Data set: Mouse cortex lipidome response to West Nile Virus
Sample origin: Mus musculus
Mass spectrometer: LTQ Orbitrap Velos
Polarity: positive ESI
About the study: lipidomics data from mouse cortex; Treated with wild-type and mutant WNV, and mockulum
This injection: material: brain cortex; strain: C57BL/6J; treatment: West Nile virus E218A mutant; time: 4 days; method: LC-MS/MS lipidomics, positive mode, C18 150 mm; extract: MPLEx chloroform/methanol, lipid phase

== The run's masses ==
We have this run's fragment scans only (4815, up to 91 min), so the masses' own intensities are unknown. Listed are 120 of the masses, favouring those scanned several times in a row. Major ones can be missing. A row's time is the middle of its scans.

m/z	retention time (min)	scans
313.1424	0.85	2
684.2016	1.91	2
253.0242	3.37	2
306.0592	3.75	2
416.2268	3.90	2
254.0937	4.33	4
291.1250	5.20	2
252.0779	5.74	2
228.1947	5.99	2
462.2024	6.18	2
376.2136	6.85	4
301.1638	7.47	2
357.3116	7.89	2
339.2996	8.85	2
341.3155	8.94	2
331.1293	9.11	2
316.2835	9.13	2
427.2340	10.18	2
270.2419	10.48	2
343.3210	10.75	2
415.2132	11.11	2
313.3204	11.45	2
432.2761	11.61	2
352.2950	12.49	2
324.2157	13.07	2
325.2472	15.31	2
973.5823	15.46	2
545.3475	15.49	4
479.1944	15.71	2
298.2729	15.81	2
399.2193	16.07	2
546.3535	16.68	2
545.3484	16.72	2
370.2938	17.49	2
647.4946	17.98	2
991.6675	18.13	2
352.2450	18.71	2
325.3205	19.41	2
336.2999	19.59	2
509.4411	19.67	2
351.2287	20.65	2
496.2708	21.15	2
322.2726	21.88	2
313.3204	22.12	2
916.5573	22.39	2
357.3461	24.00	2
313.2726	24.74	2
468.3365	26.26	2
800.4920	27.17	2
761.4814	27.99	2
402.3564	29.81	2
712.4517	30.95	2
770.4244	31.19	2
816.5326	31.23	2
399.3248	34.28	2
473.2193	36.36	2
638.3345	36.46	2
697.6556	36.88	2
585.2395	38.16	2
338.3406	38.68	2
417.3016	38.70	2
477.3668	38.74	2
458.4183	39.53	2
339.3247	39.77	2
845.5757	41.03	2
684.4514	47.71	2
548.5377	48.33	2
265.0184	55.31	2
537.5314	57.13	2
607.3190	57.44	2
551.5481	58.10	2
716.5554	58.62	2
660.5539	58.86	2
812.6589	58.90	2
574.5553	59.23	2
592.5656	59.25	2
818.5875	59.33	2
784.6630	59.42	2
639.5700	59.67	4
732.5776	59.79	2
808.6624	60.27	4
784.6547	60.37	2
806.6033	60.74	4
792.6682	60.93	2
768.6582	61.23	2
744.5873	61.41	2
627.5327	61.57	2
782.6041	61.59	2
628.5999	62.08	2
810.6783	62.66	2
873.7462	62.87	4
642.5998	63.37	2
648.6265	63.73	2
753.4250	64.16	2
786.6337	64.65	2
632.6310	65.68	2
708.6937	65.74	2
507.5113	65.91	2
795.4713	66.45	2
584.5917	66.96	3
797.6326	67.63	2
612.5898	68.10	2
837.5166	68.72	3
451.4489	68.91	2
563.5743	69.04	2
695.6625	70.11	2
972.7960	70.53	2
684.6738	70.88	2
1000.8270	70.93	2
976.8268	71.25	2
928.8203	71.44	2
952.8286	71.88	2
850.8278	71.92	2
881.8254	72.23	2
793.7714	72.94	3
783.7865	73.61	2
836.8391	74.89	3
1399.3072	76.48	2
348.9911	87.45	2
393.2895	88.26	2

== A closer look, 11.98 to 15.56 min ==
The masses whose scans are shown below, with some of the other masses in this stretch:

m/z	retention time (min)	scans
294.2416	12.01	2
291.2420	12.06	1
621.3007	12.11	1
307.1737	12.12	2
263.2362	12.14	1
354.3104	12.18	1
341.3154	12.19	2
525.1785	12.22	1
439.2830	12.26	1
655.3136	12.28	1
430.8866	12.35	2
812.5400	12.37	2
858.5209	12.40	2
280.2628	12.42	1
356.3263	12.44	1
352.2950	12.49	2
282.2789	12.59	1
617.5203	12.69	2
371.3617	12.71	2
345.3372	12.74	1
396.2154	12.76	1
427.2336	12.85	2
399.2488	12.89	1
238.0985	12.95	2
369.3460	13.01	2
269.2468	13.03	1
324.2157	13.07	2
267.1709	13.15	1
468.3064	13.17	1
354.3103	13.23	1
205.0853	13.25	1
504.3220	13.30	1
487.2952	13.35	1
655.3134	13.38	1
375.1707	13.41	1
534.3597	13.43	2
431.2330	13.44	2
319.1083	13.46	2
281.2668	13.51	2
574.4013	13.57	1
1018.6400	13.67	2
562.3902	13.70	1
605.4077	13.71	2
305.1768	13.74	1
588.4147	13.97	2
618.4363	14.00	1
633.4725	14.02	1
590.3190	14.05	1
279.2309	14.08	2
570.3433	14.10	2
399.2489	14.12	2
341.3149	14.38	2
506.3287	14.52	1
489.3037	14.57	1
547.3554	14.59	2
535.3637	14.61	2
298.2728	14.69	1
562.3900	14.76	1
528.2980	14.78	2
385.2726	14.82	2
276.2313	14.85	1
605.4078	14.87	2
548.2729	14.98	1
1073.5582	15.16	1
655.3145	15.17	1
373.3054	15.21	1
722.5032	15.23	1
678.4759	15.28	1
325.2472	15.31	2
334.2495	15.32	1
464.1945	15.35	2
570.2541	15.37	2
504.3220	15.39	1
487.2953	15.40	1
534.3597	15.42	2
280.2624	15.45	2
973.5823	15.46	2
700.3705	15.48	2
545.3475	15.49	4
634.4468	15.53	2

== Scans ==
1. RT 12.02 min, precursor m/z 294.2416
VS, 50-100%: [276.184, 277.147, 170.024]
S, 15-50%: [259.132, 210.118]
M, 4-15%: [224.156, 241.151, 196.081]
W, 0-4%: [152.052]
Tentative composition C18H32NO2+. This scan alone may not settle the call. Some main peaks are unassigned, so the spectrum may be mixed.

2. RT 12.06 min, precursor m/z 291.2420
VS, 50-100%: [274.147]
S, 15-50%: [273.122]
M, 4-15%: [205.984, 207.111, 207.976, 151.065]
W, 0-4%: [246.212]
Ion formula C18H31N2O+; adduct and structure open. This scan alone may not settle the call. Some main peaks are unassigned, so the spectrum may be mixed.

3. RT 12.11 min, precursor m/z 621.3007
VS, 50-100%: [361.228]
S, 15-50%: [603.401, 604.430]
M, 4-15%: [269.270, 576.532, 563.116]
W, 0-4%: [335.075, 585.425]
A weak lead: LPI 20:4, C29H49O12P, [M+H]+. This scan alone may not settle the call.

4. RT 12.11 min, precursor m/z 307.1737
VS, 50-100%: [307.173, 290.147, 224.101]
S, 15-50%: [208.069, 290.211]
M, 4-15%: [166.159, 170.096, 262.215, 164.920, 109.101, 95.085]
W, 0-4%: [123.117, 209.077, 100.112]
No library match. Tentative formulas, best first: C13H24N4NaO3+, score 0.25. Mass differences fit NH3 to 290.147. Small ions: 109.101 C8H13+, 95.085 C7H11+.

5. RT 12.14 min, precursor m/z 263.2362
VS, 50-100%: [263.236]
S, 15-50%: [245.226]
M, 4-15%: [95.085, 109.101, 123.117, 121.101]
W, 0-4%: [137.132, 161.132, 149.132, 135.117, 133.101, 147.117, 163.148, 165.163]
Ion formula C18H31O+; adduct and structure open. Class: Fatty Acyls.
Annotated peaks:
  95.085 C7H11+
  109.101 C8H13+
  121.101 C9H13+
  123.117 C9H15+
  133.101 C10H13+
  135.117 C10H15+
  137.132 C10H17+
  147.117 C11H15+
  149.132 C11H17+
  161.132 C12H17+
  163.148 C12H19+
  165.163 C12H21+
  245.226 C18H29+
  263.236 precursor

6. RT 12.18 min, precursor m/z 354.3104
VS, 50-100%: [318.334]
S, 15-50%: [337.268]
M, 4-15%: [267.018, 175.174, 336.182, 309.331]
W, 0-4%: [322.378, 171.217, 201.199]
Likely siloxane background ion. This scan alone may not settle the call.

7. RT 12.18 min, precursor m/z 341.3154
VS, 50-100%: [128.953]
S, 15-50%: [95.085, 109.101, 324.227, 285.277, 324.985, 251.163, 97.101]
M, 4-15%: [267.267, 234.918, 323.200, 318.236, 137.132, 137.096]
Tentative composition C20H41N2O2+. This scan alone may not settle the call.

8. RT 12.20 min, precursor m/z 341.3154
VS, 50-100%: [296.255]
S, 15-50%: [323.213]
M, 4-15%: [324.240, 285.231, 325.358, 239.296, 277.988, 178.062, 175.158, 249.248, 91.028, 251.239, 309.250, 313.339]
Tentative composition C20H41N2O2+. This scan alone may not settle the call. Some main peaks are unassigned, so the spectrum may be mixed.

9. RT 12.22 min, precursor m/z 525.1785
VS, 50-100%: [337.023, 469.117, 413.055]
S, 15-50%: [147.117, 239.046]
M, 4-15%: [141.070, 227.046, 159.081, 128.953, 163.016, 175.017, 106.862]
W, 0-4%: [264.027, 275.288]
Tentative composition C25H35O8P2+.
Annotated peaks:
  141.070 C11H9+
  147.117 C11H15+
  159.081 C11H11O+
  163.016 C5H8O4P+
  227.046 C10H12O4P+
  239.046 C11H12O4P+
  337.023 C11H15O8P2+
  413.055 C17H19O8P2+
  469.117 C21H27O8P2+
Structure candidates for C25H34O8P2 [M+H]+, most likely first:
  CC(C)(C)c1ccc(OP2(=O)OCC3(COP(=O)(Oc4ccccc4)OC3)CO2)c(C(C)(C)C)c1 (in silico), p=0.13
  not listed, p=0.87

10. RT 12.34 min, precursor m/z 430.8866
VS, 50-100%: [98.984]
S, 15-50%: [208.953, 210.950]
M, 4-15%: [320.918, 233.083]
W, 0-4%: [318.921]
Likely inorganic or metal-containing ion.

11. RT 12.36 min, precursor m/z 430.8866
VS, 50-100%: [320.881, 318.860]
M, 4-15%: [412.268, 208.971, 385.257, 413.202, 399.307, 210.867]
Likely inorganic or metal-containing ion. This scan alone may not settle the call.

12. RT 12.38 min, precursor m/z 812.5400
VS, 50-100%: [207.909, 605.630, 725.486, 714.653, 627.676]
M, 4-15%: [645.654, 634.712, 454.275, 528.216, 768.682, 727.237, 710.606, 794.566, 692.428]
Tentative composition C44H79NO10P+. Some main peaks are unassigned, so the spectrum may be mixed.

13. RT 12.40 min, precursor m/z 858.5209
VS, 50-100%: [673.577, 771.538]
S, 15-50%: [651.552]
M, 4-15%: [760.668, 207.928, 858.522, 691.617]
Ion formula C46H78NNaO10P+; adduct and structure open. This scan alone may not settle the call.

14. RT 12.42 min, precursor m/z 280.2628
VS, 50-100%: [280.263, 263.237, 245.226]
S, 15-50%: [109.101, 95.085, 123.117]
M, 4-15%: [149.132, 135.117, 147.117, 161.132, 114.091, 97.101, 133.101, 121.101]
Likely formula C18H33NO ([M+H]+, ion C18H34NO+). Class: Fatty Acyls.
Annotated peaks:
  95.085 C7H11+
  97.101 C7H13+
  109.101 C8H13+
  114.091 C6H12NO+
  121.101 C9H13+
  123.117 C9H15+
  133.101 C10H13+
  135.117 C10H15+
  147.117 C11H15+
  149.132 C11H17+
  245.226 C18H29+
  263.237 C18H31O+
  280.263 precursor

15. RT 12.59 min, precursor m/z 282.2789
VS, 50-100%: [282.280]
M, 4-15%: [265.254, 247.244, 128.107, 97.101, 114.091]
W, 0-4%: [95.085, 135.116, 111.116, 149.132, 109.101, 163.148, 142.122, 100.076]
Ion formula C18H36NO+; adduct and structure open. Class: Fatty Acyls.
Annotated peaks:
  95.085 C7H11+
  97.101 C7H13+
  100.076 C5H10NO+
  109.101 C8H13+
  111.116 C8H15+
  114.091 C6H12NO+
  128.107 C7H14NO+
  135.116 C10H15+
  142.122 C8H16NO+
  149.132 C11H17+
  282.280 precursor

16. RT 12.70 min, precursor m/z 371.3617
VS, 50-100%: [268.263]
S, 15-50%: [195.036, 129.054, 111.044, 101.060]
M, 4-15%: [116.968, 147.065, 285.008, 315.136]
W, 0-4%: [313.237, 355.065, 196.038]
Tentative composition C22H47N2O2+.
Annotated peaks:
  101.060 C5H9O2+
  111.044 C6H7O2+
  268.263 C17H34NO+
Structure candidates for C22H47N2O2 [M]+, most likely first:
  CCCCCCCCCCCCCC(=O)NCCC[N+](C)(C)CCCO (in silico), p=0.13
  CCCCCCCCCCCCCC(=O)NCCC[N+](C)(C)CC(C)O (in silico), p=0.03
  not listed, p=0.84

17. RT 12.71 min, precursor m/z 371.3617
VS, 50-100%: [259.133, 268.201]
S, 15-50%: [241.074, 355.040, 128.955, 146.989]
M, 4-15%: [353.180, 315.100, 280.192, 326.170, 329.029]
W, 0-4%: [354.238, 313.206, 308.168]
Tentative composition C22H47N2O2+. This scan alone may not settle the call. Some main peaks are unassigned, so the spectrum may be mixed.

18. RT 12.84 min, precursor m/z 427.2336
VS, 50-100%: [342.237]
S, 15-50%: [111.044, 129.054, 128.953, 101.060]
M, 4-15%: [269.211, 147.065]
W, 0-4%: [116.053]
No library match. Formula: undetermined. Small ions: 129.054 C6H9O3+, 111.044 C6H7O2+, 101.060 C5H9O2+.

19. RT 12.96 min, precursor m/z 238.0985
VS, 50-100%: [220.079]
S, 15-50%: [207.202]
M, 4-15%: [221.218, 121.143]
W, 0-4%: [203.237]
Ion formula C13H17ClNO+; adduct and structure open. This scan alone may not settle the call. Some main peaks are unassigned, so the spectrum may be mixed.

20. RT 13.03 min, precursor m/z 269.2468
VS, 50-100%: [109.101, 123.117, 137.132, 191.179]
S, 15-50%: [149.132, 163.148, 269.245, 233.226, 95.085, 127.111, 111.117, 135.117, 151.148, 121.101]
Likely formula C17H32O2 ([M+H]+, ion C17H33O2+).
Annotated peaks:
  95.085 C7H11+
  109.101 C8H13+
  111.117 C8H15+
  121.101 C9H13+
  123.117 C9H15+
  127.111 C8H15O+
  135.117 C10H15+
  137.132 C10H17+
  151.148 C11H19+
  191.179 C14H23+
  233.226 C17H29+
  269.245 precursor

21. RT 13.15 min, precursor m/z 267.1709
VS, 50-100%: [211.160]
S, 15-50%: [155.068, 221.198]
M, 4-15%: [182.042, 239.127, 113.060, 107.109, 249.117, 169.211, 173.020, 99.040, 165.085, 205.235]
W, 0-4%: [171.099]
Tentative composition C12H28O4P+. Some main peaks are unassigned, so the spectrum may be mixed.

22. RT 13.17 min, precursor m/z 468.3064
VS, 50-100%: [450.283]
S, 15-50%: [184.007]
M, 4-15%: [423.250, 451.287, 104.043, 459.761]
Ion formula C22H47NO7P+; adduct and structure open. This scan alone may not settle the call. Some main peaks are unassigned, so the spectrum may be mixed.

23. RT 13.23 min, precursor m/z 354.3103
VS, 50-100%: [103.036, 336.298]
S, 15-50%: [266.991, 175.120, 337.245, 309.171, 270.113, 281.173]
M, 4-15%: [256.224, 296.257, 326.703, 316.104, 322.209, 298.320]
Tentative composition C23H41NNa+. Another ion of the same compound would help confirm this. Some main peaks are unassigned, so the spectrum may be mixed.

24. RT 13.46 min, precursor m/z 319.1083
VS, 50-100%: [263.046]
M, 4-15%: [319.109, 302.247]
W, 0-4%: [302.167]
Tentative composition C16H16FN2O4+. This scan alone may not settle the call.
Annotated peaks:
  263.046 C12H8FN2O4+
  319.109 precursor

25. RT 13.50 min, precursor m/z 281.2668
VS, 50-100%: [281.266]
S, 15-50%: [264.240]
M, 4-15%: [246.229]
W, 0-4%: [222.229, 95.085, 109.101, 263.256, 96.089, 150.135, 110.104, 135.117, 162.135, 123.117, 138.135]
Ion formula C18H34NO+; adduct and structure open. What was isolated is the M+1 isotope of that ion.

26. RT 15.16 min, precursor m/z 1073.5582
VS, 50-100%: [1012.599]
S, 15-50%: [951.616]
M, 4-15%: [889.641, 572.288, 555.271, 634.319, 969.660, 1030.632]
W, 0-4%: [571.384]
Tentative composition C54H88N2NaO14P2+. Another ion of the same compound would help confirm this. Some main peaks are unassigned, so the spectrum may be mixed.

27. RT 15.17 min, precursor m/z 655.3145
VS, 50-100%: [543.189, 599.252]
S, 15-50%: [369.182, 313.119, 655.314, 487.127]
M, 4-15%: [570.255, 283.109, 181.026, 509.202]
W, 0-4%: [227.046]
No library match. Tentative formulas, best first: C40H44N2NaO5+, score 0.19. Mass differences fit C4H8 to 599.252.

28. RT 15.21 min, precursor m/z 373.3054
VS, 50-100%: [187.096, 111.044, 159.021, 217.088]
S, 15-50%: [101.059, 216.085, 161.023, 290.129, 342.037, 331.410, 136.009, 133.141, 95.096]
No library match. Formula: undetermined. Small ions: 111.044 C6H7O2+, 101.059 C5H9O2+.

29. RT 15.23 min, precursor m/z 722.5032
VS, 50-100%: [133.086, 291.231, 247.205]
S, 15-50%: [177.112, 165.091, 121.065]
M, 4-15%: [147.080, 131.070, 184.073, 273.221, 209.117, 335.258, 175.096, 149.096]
[M+NH4]+ of C37H68O12; a weak lead is CCCCCCCCCc1ccc(OCCOCCOCCOCCOCCOCCOCCOCCOCCOCCOCCO)cc1 or something close to it. Class: Phenol ethers.
Annotated peaks:
  121.065 C8H9O+
  131.070 C6H11O3+
  133.086 C6H13O3+
  147.080 C10H11O+
  149.096 C10H13O+
  165.091 C10H13O2+
  175.096 C8H15O4+
  177.112 C8H17O4+
  209.117 C12H17O3+
  247.205 C17H27O+
  273.221 C19H29O+
  291.231 C19H31O2+
  335.258 C21H35O3+
Structure candidates for C37H68O12 [M+NH4]+, most likely first:
  CCCCCCCCCc1ccc(OCCOCCOCCOCCOCCOCCOCCOCCOCCOCCOCCO)cc1, p=0.39
  CCCCCCC(C)(C)c1ccc(OCCOCCOCCOCCOCCOCCOCCOCCOCCOCCOCCO)cc1, p=0.05
  CCC(C)CCC(CC)c1ccc(OCCOCCOCCOCCOCCOCCOCCOCCOCCOCCOCCO)cc1, p=0.05
  CCCCCC(C)(CC)c1ccc(OCCOCCOCCOCCOCCOCCOCCOCCOCCOCCOCCO)cc1, p=0.04
  not listed, p=0.47

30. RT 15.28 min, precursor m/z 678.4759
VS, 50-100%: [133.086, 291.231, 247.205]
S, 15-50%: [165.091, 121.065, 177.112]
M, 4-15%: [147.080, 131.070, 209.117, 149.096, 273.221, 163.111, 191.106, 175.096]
[M+NH4]+ of C35H64O11; a weak lead is CCCCCCCCCc1ccc(OCCOCCOCCOCCOCCOCCOCCOCCOCCOCCO)cc1 or something close to it. Class: Phenol ethers.
Annotated peaks:
  121.065 C8H9O+
  131.070 C6H11O3+
  133.086 C6H13O3+
  147.080 C10H11O+
  149.096 C10H13O+
  163.111 C11H15O+
  165.091 C10H13O2+
  175.096 C8H15O4+
  177.112 C8H17O4+
  191.106 C12H15O2+
  209.117 C12H17O3+
  247.205 C17H27O+
  273.221 C19H29O+
  291.231 C19H31O2+
Structure candidates for C35H64O11 [M+NH4]+, most likely first:
  CCCCCCCCCc1ccc(OCCOCCOCCOCCOCCOCCOCCOCCOCCOCCO)cc1, p=0.34
  CC(C)CC(C)CC(C)c1ccc(OCCOCCOCCOCCOCCOCCOCCOCCOCCOCCO)cc1, p=0.06
  CCC(C)CCC(CC)c1ccc(OCCOCCOCCOCCOCCOCCOCCOCCOCCOCCO)cc1, p=0.06
  CCCCCCC(C)(C)c1ccc(OCCOCCOCCOCCOCCOCCOCCOCCOCCOCCO)cc1, p=0.04
  CC(C)CCCCCCc1ccc(OCCOCCOCCOCCOCCOCCOCCOCCOCCOCCO)cc1, p=0.03
  not listed, p=0.47

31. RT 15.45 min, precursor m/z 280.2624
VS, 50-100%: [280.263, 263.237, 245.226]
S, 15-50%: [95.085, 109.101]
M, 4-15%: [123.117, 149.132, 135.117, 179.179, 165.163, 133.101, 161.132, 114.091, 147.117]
Likely the lipid FA 18:2 amide (C18H33NO, [M+H]+).
Annotated peaks:
  95.085 C7H11+
  109.101 C8H13+
  114.091 C6H12NO+
  123.117 C9H15+
  133.101 C10H13+
  135.117 C10H15+
  147.117 C11H15+
  149.132 C11H17+
  165.163 C12H21+
  179.179 C13H23+
  245.226 C18H29+
  263.237 C18H31O+
  280.263 precursor

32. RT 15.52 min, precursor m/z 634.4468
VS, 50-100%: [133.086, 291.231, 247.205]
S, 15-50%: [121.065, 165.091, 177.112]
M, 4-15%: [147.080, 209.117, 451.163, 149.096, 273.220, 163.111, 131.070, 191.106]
[M+NH4]+ of C33H60O10; best candidate, uncertain: Nonoxynol-9, CCCCCCCCCc1ccc(OCCOCCOCCOCCOCCOCCOCCOCCOCCO)cc1. Class: Phenol ethers.
Annotated peaks:
  121.065 C8H9O+
  131.070 C6H11O3+
  133.086 C6H13O3+
  147.080 C10H11O+
  149.096 C10H13O+
  163.111 C11H15O+
  165.091 C10H13O2+
  177.112 C8H17O4+
  191.106 C12H15O2+
  209.117 C12H17O3+
  247.205 C17H27O+
  273.220 C19H29O+
  291.231 C19H31O2+
Structure candidates for C33H60O10 [M+NH4]+, most likely first:
  Nonoxynol-9, CCCCCCCCCc1ccc(OCCOCCOCCOCCOCCOCCOCCOCCOCCO)cc1, p=0.66
  CCC(C)CC(C)(CC)c1ccc(OCCOCCOCCOCCOCCOCCOCCOCCOCCO)cc1, p=0.06
  CCC(C)CCC(CC)c1ccc(OCCOCCOCCOCCOCCOCCOCCOCCOCCO)cc1, p=0.05
  CCCCCCC(C)(C)c1ccc(OCCOCCOCCOCCOCCOCCOCCOCCOCCO)cc1, p=0.04
  not listed, p=0.19

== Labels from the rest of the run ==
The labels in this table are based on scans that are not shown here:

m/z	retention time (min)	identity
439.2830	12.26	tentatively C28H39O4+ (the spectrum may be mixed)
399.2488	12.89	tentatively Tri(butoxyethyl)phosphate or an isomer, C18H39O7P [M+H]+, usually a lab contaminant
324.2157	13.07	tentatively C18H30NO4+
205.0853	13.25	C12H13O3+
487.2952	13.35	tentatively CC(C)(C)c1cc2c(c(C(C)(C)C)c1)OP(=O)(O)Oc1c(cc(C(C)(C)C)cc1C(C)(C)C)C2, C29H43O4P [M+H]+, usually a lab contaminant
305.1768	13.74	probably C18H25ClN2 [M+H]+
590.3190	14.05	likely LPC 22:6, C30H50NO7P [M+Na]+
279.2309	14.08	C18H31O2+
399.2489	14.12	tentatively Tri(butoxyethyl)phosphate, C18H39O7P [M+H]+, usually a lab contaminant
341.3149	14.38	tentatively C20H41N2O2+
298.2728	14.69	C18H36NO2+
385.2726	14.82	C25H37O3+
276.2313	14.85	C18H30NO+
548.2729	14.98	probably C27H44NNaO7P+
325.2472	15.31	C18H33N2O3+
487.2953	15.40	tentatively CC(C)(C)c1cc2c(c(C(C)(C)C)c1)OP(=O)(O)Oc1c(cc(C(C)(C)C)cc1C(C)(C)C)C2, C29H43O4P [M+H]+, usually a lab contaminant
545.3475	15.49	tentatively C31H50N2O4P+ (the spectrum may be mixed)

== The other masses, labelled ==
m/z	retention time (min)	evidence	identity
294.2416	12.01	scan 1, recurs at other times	tentatively C18H32NO2+ (the spectrum may be mixed) (perhaps background, or a peak's tail)
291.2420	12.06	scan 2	probably C18H31N2O+ (the spectrum may be mixed)
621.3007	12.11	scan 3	tentatively LPI 20:4, C29H49O12P [M+H]+
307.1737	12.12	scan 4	unlabelled
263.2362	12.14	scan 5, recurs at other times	C18H31O+ (perhaps background, or a peak's tail)
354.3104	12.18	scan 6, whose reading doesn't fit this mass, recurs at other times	unlabelled (perhaps background, or a peak's tail)
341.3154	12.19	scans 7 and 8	tentatively C20H41N2O2+
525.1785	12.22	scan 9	tentatively C25H35O8P2+
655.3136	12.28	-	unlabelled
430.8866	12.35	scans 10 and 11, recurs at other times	probably an inorganic or metal-containing ion (perhaps background, or a peak's tail)
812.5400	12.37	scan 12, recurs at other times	tentatively C44H79NO10P+ (the spectrum may be mixed) (perhaps background, or a peak's tail)
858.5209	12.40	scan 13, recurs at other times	probably C46H78NNaO10P+ (perhaps background, or a peak's tail)
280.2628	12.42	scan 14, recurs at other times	probably C18H33NO [M+H]+ (perhaps background, or a peak's tail)
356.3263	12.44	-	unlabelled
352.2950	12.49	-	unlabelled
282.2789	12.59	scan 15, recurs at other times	C18H36NO+ (perhaps background, or a peak's tail)
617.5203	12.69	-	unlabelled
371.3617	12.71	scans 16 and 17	tentatively C22H47N2O2+
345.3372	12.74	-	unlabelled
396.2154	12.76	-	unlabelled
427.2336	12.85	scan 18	unlabelled
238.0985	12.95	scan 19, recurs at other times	probably C13H17ClNO+ (the spectrum may be mixed) (perhaps background, or a peak's tail)
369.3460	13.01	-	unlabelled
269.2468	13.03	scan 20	probably C17H32O2 [M+H]+
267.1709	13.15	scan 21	tentatively C12H28O4P+ (the spectrum may be mixed)
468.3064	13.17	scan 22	probably C22H47NO7P+ (the spectrum may be mixed)
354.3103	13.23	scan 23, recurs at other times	tentatively C23H41NNa+ (the spectrum may be mixed) (perhaps background, or a peak's tail)
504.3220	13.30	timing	probably [M+NH4]+ of the molecule that gives 487.2952 (C29H43O4P), usually a lab contaminant
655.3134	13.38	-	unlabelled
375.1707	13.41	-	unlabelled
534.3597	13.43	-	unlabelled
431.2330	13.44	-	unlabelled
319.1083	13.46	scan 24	tentatively C16H16FN2O4+
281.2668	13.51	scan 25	perhaps an isotope peak of C18H34NO+
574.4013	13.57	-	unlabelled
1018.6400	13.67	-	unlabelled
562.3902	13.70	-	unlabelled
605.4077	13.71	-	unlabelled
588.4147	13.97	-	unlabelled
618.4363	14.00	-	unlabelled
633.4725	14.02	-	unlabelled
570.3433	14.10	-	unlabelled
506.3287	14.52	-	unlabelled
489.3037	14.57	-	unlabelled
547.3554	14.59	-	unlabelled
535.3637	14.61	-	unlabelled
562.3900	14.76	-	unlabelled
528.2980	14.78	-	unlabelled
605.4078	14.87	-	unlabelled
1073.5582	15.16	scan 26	tentatively C54H88N2NaO14P2+ (the spectrum may be mixed)
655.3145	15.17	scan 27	unlabelled
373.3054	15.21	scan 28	unlabelled
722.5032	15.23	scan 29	tentatively CCCCCCCCCc1ccc(OCCOCCOCCOCCOCCOCCOCCOCCOCCOCCOCCO)cc1 or an isomer, C37H68O12 [M+NH4]+, usually a lab contaminant
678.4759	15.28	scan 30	tentatively CCCCCCCCCc1ccc(OCCOCCOCCOCCOCCOCCOCCOCCOCCOCCO)cc1 or an isomer, C35H64O11 [M+NH4]+, usually a lab contaminant
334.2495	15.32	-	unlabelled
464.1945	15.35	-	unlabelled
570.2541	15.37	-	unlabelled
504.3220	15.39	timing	probably [M+NH4]+ of the molecule that gives 487.2953 (C29H43O4P), usually a lab contaminant
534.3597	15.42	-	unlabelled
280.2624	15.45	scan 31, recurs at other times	likely FA 18:2 amide, C18H33NO [M+H]+ (perhaps background, or a peak's tail)
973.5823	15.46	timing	probably [2M+H]+ of the molecule that gives 487.2953 (C29H43O4P), usually a lab contaminant
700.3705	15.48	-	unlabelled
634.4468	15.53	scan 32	tentatively Nonoxynol-9, C33H60O10 [M+NH4]+, usually a lab contaminant

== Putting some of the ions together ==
- At 13.35 min, 2 masses probably come from one molecule, tentatively CC(C)(C)c1cc2c(c(C(C)(C)C)c1)OP(=O)(O)Oc1c(cc(C(C)(C)C)cc1C(C)(C)C)C2 (C29H43O4P), usually a lab contaminant: 487.2952 [M+H]+ and 504.3220 [M+NH4]+.
- At 15.40 min, 3 masses probably come from one molecule, tentatively CC(C)(C)c1cc2c(c(C(C)(C)C)c1)OP(=O)(O)Oc1c(cc(C(C)(C)C)cc1C(C)(C)C)C2 (C29H43O4P), usually a lab contaminant: 487.2953 [M+H]+, 504.3220 [M+NH4]+ and 973.5823 [2M+H]+.